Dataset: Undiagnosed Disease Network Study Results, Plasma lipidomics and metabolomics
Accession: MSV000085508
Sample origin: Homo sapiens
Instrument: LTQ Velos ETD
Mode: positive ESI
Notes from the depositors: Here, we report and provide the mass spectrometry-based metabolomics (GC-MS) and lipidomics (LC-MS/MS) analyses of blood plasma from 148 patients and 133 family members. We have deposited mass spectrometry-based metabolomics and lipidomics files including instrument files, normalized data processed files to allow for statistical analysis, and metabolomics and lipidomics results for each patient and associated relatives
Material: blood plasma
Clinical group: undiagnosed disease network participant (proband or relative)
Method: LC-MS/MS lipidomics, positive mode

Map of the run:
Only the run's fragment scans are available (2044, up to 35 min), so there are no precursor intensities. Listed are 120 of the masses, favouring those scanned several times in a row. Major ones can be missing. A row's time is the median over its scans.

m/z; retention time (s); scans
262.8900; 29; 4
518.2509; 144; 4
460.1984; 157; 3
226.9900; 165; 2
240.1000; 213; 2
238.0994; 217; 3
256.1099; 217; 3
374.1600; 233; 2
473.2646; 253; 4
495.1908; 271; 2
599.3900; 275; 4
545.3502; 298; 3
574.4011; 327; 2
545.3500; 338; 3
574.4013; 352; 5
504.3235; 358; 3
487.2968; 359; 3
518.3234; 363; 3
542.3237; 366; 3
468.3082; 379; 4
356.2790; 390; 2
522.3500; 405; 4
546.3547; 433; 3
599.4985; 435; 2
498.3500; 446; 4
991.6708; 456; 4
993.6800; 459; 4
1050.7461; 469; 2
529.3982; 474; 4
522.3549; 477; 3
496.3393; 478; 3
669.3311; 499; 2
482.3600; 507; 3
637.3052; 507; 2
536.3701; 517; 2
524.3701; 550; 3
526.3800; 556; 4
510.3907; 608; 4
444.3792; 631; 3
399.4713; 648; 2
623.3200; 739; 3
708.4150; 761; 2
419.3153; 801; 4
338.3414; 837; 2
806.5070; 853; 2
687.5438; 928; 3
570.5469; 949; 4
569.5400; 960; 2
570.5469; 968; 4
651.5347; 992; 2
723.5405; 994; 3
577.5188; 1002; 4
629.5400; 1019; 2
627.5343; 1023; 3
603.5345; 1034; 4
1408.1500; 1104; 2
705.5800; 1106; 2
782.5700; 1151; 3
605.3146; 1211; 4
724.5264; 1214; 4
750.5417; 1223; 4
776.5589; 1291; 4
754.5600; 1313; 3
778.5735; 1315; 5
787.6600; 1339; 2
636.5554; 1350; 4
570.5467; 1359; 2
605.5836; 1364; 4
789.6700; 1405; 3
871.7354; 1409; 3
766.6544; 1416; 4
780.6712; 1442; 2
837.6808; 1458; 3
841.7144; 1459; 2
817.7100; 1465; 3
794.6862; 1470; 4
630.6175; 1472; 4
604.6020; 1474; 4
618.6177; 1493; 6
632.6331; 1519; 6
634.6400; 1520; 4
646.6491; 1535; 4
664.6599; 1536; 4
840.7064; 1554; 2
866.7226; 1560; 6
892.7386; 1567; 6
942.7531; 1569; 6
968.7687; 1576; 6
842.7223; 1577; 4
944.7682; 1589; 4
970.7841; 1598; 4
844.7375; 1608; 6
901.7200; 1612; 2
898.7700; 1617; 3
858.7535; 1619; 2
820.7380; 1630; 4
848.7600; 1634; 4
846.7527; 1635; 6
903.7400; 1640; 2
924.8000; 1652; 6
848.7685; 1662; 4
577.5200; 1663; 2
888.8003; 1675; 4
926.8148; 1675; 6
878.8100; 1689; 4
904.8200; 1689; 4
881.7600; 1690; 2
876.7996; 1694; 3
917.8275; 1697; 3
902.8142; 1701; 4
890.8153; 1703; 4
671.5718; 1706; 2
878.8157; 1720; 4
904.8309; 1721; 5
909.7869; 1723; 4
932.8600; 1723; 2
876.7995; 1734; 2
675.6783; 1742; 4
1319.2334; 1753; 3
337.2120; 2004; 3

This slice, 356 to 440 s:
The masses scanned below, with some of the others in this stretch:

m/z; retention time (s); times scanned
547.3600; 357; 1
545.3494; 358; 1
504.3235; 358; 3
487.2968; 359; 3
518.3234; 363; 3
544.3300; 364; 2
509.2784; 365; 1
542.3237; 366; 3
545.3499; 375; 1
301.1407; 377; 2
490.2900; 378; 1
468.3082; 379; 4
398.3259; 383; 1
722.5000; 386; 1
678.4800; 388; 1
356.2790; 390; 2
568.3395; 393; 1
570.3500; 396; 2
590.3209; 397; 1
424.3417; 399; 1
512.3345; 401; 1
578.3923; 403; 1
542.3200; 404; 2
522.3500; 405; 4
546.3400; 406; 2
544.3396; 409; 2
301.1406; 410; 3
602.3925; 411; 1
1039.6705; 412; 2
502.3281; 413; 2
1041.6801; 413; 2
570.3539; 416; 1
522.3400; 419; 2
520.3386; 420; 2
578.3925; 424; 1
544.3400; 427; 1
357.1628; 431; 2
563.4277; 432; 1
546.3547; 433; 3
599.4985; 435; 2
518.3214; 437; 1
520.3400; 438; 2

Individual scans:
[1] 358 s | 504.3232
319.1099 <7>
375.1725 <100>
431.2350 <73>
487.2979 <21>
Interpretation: Tentative composition C29H47NO4P+.
Peaks:
- 319.1099 C17H20O4P+
- 375.1725 C21H28O4P+
- 431.2350 C25H36O4P+
- 487.2979 C29H44O4P+
Structure candidates for C29H43O4P [M+NH4]+, most likely first:
- CC(C)(C)c1cc2c(c(C(C)(C)C)c1)OP(=O)(O)Oc1c(cc(C(C)(C)C)cc1C(C)(C)C)C2: 0.47
- not listed: 0.53

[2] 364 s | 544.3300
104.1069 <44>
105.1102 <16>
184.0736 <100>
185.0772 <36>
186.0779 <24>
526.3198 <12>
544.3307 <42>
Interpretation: Likely the lipid LPC 20:5 (C28H48NO7P, [M+H]+). The selected precursor is its M+2 isotope peak.

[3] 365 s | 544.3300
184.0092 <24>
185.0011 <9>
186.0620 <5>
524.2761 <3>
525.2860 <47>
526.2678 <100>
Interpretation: The ion is C28H49NO7P+. The selected precursor is its M+2 isotope peak.

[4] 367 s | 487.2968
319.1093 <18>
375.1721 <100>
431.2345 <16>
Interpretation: [M+H]+ of C29H43O4P; best candidate, uncertain: CC(C)(C)c1cc2c(c(C(C)(C)C)c1)OP(=O)(O)Oc1c(cc(C(C)(C)C)cc1C(C)(C)C)C2.
Peaks:
- 319.1093 C17H20O4P+
- 375.1721 C21H28O4P+
- 431.2345 C25H36O4P+
Structure candidates for C29H43O4P [M+H]+, most likely first:
- CC(C)(C)c1cc2c(c(C(C)(C)C)c1)OP(=O)(O)Oc1c(cc(C(C)(C)C)cc1C(C)(C)C)C2: 0.53
- CC(C)(C)c1ccc2c(C(C)(C)C)c1Cc1c(C(C)(C)C)ccc(c1C(C)(C)C)OP(=O)(O)O2: 0.04
- COP1(=O)Oc2c(cc(C(C)(C)C)cc2C(C)(C)C)-c2cc(C(C)(C)C)cc(C(C)(C)C)c2O1: 0.04
- CC(C)(C)c1cc2c(c(C(C)(C)C)c1)Cc1c(cc(C(C)(C)C)cc1C(C)(C)C)OP(=O)(O)O2: 0.04
- not listed: 0.35

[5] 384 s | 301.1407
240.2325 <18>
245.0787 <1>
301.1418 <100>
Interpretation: The ion is C16H22NaO4+. This ion alone may not settle the call.

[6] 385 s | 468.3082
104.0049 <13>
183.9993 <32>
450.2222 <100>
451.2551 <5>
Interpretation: The ion is C22H47NO7P+. A better scan would help confirm this. Much of the strong signal is not assigned to this ion.

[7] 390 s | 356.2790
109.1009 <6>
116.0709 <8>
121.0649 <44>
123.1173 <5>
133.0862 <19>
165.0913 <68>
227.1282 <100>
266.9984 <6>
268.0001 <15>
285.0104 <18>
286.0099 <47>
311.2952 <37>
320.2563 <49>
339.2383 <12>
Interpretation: [M+NH4]+ of C20H34O4; best candidate, uncertain: CC(C)(C)CC(C)(C)c1ccc(OCCOCCOCCO)cc1.
Peaks:
- 109.1009 C8H13+
- 121.0649 C8H9O+
- 123.1173 C9H15+
- 165.0913 C10H13O2+
- 227.1282 C12H19O4+
Structure candidates for C20H34O4 [M+NH4]+, most likely first:
- CC(C)(C)CC(C)(C)c1ccc(OCCOCCOCCO)cc1: 0.69
- CCCCCC(C)(C)c1ccc(OCCOCCOCCO)cc1: 0.03
- not listed: 0.28

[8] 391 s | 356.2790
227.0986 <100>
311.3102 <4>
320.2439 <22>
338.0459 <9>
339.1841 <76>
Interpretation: The ion is C20H38NO4+. A better scan would help confirm this. Much of the strong signal is not assigned to this ion.

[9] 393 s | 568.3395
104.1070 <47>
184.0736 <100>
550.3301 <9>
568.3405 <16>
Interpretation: Fragments are those of a lysophosphatidylcholine. Mass fits LPC 22:6, C30H50NO7P, as [M+H]+.
Peaks:
- 104.1070 C5H14NO+
- 184.0736 C5H15NO4P+
- 550.3301 C30H49NO6P+
- 568.3405 C30H51NO7P+ precursor

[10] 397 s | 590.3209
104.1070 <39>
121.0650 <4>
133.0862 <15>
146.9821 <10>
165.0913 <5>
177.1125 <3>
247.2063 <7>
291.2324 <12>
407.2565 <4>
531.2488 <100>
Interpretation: Elutes with scan 9, and the two masses fit one molecule, C30H50NO7P, as [M+H]+ there and [M+Na]+ here. Tentatively the lipid LPC 22:6 (C30H50NO7P, [M+Na]+).
Peaks:
- 104.1070 C5H14NO+
- 146.9821 C2H5NaO4P+
- 165.0913 C10H13O2+
- 247.2063 C17H27O+
- 291.2324 C19H31O2+
- 531.2488 C27H41NaO7P+

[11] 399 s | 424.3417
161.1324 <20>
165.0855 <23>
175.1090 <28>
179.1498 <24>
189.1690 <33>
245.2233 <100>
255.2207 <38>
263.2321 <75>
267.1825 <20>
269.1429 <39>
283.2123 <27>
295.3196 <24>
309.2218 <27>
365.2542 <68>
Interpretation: Tentative composition C25H46NO4+. A better scan would help confirm this. Much of the strong signal is not assigned to this ion.

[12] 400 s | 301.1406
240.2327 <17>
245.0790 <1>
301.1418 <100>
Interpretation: The ion is C16H22NaO4+. This ion alone may not settle the call.

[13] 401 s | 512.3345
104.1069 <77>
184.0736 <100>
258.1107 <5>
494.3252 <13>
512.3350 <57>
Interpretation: Tentatively the lipid LPC 16:0;O (C24H50NO8P, [M+H]+).
Peaks:
- 104.1069 C5H14NO+
- 184.0736 C5H15NO4P+
- 258.1107 C8H21NO6P+
- 494.3252 C24H49NO7P+
- 512.3350 C24H51NO8P+ precursor

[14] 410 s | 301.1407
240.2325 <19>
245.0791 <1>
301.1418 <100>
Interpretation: The ion is C16H22NaO4+. This ion alone may not settle the call.

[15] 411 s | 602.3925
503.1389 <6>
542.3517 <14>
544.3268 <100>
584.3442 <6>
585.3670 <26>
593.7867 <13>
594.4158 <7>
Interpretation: Neutral losses: NH3 to 585.3670. Candidate ion formulas, none certain: C31H57ClN3O6+, score 0.11.

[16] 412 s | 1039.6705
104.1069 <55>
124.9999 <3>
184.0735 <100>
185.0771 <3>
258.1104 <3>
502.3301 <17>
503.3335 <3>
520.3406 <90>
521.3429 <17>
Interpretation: Tentative composition C52H101N2O14P2+.
Peaks:
- 104.1069 C5H14NO+
- 184.0735 C5H15NO4P+
- 502.3301 C26H49NO6P+

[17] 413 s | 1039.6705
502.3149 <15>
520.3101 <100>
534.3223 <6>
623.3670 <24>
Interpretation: Tentative composition C52H101N2O14P2+. A better scan would help confirm this. Much of the strong signal is not assigned to this ion.

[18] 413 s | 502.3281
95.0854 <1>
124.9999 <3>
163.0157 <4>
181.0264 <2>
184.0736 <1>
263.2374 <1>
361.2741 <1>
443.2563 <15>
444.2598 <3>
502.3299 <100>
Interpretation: Tentative composition C26H49NO6P+.
Peaks:
- 124.9999 C2H6O4P+
- 163.0157 C5H8O4P+
- 181.0264 C5H10O5P+
- 184.0736 C5H15NO4P+
- 361.2741 C23H37O3+
- 443.2563 C23H40O6P+
- 502.3299 C26H49NO6P+ precursor

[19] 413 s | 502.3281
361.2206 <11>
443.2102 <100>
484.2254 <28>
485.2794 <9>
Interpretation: Tentative composition C26H49NO6P+. A better scan would help confirm this. Much of the strong signal is not assigned to this ion.

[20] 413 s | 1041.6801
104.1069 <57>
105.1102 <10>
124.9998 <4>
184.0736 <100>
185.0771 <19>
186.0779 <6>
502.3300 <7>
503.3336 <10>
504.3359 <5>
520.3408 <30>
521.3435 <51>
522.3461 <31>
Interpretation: Tentative composition C52H101N2O14P2+. The selected precursor is its M+2 isotope peak.

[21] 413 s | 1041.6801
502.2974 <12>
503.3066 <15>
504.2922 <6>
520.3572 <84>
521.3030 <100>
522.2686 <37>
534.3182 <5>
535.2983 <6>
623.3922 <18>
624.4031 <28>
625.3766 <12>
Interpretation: Tentative composition C52H101N2O14P2+. The selected precursor is its M+2 isotope peak.

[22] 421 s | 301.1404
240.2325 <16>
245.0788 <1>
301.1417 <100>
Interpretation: The ion is C16H22NaO4+. This ion alone may not settle the call.

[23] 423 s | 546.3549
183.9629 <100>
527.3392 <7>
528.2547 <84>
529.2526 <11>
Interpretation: The ion is C28H53NO7P+. A better scan would help confirm this.

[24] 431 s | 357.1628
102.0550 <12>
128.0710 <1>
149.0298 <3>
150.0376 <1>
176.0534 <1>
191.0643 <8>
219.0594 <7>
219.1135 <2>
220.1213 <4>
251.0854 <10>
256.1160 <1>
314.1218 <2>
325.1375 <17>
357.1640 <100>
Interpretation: Ion C20H25N2O2S+, likely [M+H]+ of C20H24N2O2S; structure open.
Peaks:
- 102.0550 C4H8NO2+
- 149.0298 C8H7NS+•
- 150.0376 C8H8NS+
- 176.0534 C10H10NS+
- 191.0643 C10H11N2S+
- 219.0594 C11H11N2OS+
- 219.1135 C12H15N2O2+
- 220.1213 C12H16N2O2+•
- 251.0854 C12H15N2O2S+
- 256.1160 C16H18NS+
- 314.1218 C18H20NO2S+
- 325.1375 C19H21N2OS+
- 357.1640 C20H25N2O2S+ precursor
Structure candidates for C20H24N2O2S [M+H]+, most likely first:
- COC(=O)N1CCN(c2ccccc2Sc2ccc(C)cc2C)CC1: 0.10
- not listed: 0.90

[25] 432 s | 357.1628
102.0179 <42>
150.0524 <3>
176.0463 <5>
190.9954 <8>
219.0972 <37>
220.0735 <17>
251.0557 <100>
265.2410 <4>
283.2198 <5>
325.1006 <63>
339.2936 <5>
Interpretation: Tentative composition C20H25N2O2S+. A better scan would help confirm this. Much of the strong signal is not assigned to this ion.

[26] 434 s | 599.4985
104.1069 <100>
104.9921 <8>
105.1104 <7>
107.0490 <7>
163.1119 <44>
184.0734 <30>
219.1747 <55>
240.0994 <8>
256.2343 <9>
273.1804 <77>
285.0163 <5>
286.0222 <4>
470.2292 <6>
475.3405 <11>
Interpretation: Candidate ion formulas, none certain: C34H67N2O6+, score 0.57. If C34H67N2O6+: fragments: 273.1804 C13H25N2O4+, 219.1747 C15H23O+, 163.1119 C11H15O+, 107.0490 C7H7O+, 104.1069 C5H14NO+.

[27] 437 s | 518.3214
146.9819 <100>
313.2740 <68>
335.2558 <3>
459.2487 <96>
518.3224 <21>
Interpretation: Tentatively the lipid LPC 16:0 (C24H50NO7P, [M+Na]+).
Peaks:
- 146.9819 C2H5NaO4P+
- 313.2740 C19H37O3+
- 459.2487 C21H41NaO7P+
- 518.3224 C24H50NNaO7P+ precursor

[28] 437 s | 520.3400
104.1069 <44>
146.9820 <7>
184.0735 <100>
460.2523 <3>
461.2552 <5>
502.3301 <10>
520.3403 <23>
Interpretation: Ion C26H51NO7P+, likely [M+H]+ of C26H50NO7P; structure open.
Peaks:
- 104.1069 C5H14NO+
- 184.0735 C5H15NO4P+
- 502.3301 C26H49NO6P+
- 520.3403 C26H51NO7P+ precursor

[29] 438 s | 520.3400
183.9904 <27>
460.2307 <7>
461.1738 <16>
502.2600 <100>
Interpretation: The ion is C26H51NO7P+. A better scan would help confirm this. Much of the strong signal is not assigned to this ion.

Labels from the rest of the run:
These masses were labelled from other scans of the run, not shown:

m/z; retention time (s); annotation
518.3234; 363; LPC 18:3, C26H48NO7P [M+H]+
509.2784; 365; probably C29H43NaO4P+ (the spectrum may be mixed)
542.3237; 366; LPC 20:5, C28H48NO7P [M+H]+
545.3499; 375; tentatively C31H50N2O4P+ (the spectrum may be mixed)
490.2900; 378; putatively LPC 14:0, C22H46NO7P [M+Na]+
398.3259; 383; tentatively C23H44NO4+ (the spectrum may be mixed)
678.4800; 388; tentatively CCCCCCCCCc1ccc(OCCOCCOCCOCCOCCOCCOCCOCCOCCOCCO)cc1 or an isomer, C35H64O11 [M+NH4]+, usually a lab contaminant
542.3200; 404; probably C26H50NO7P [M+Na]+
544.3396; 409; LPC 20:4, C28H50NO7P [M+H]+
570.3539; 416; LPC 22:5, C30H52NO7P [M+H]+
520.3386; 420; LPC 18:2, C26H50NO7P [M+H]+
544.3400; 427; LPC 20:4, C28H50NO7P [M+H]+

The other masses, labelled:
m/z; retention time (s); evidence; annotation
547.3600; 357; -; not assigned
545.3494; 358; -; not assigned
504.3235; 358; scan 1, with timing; probably [M+NH4]+ of the molecule that gives 487.2968 (C29H43O4P), usually a lab contaminant
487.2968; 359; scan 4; tentatively CC(C)(C)c1cc2c(c(C(C)(C)C)c1)OP(=O)(O)Oc1c(cc(C(C)(C)C)cc1C(C)(C)C)C2, C29H43O4P [M+H]+, usually a lab contaminant
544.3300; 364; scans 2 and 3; perhaps an isotope peak of C28H49NO7P+
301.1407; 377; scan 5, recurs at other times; probably C16H22NaO4+ (perhaps background, or a peak's tail)
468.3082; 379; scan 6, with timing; probably [M+H]+ of the molecule that gives 490.2900 (putatively LPC 14:0)
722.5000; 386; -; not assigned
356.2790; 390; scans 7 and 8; tentatively CC(C)(C)CC(C)(C)c1ccc(OCCOCCOCCO)cc1, C20H34O4 [M+NH4]+, usually a lab contaminant
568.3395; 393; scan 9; LPC 22:6, C30H50NO7P [M+H]+
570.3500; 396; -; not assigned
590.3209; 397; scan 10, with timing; probably [M+Na]+ of the molecule that gives 568.3395 (LPC 22:6)
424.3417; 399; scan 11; tentatively C25H46NO4+ (the spectrum may be mixed)
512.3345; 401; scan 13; tentatively LPC 16:0;O, C24H50NO8P [M+H]+
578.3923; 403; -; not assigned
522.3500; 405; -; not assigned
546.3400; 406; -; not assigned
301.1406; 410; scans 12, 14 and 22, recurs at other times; probably C16H22NaO4+ (perhaps background, or a peak's tail)
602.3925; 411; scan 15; not assigned
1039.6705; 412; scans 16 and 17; tentatively C52H101N2O14P2+
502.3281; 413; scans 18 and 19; tentatively C26H49NO6P+
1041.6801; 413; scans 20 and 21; perhaps an isotope peak of C52H101N2O14P2+
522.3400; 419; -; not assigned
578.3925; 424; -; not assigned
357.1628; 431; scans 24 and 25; probably C20H24N2O2S [M+H]+
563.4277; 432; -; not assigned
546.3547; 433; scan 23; probably C28H53NO7P+
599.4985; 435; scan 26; not assigned
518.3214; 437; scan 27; tentatively LPC 16:0, C24H50NO7P [M+Na]+
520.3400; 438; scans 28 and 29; probably C26H50NO7P [M+H]+

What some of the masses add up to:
- At 359 s, 2 masses probably come from one molecule, tentatively CC(C)(C)c1cc2c(c(C(C)(C)C)c1)OP(=O)(O)Oc1c(cc(C(C)(C)C)cc1C(C)(C)C)C2 (C29H43O4P), usually a lab contaminant: 487.2968 [M+H]+ and 504.3235 [M+NH4]+.
- At 378 s, 2 masses probably come from one molecule, putatively LPC 14:0 (C22H46NO7P): 490.2900 [M+Na]+ and 468.3082 [M+H]+.
- At 393 s, 2 masses probably come from one molecule, LPC 22:6 (C30H50NO7P): 568.3395 [M+H]+ and 590.3209 [M+Na]+.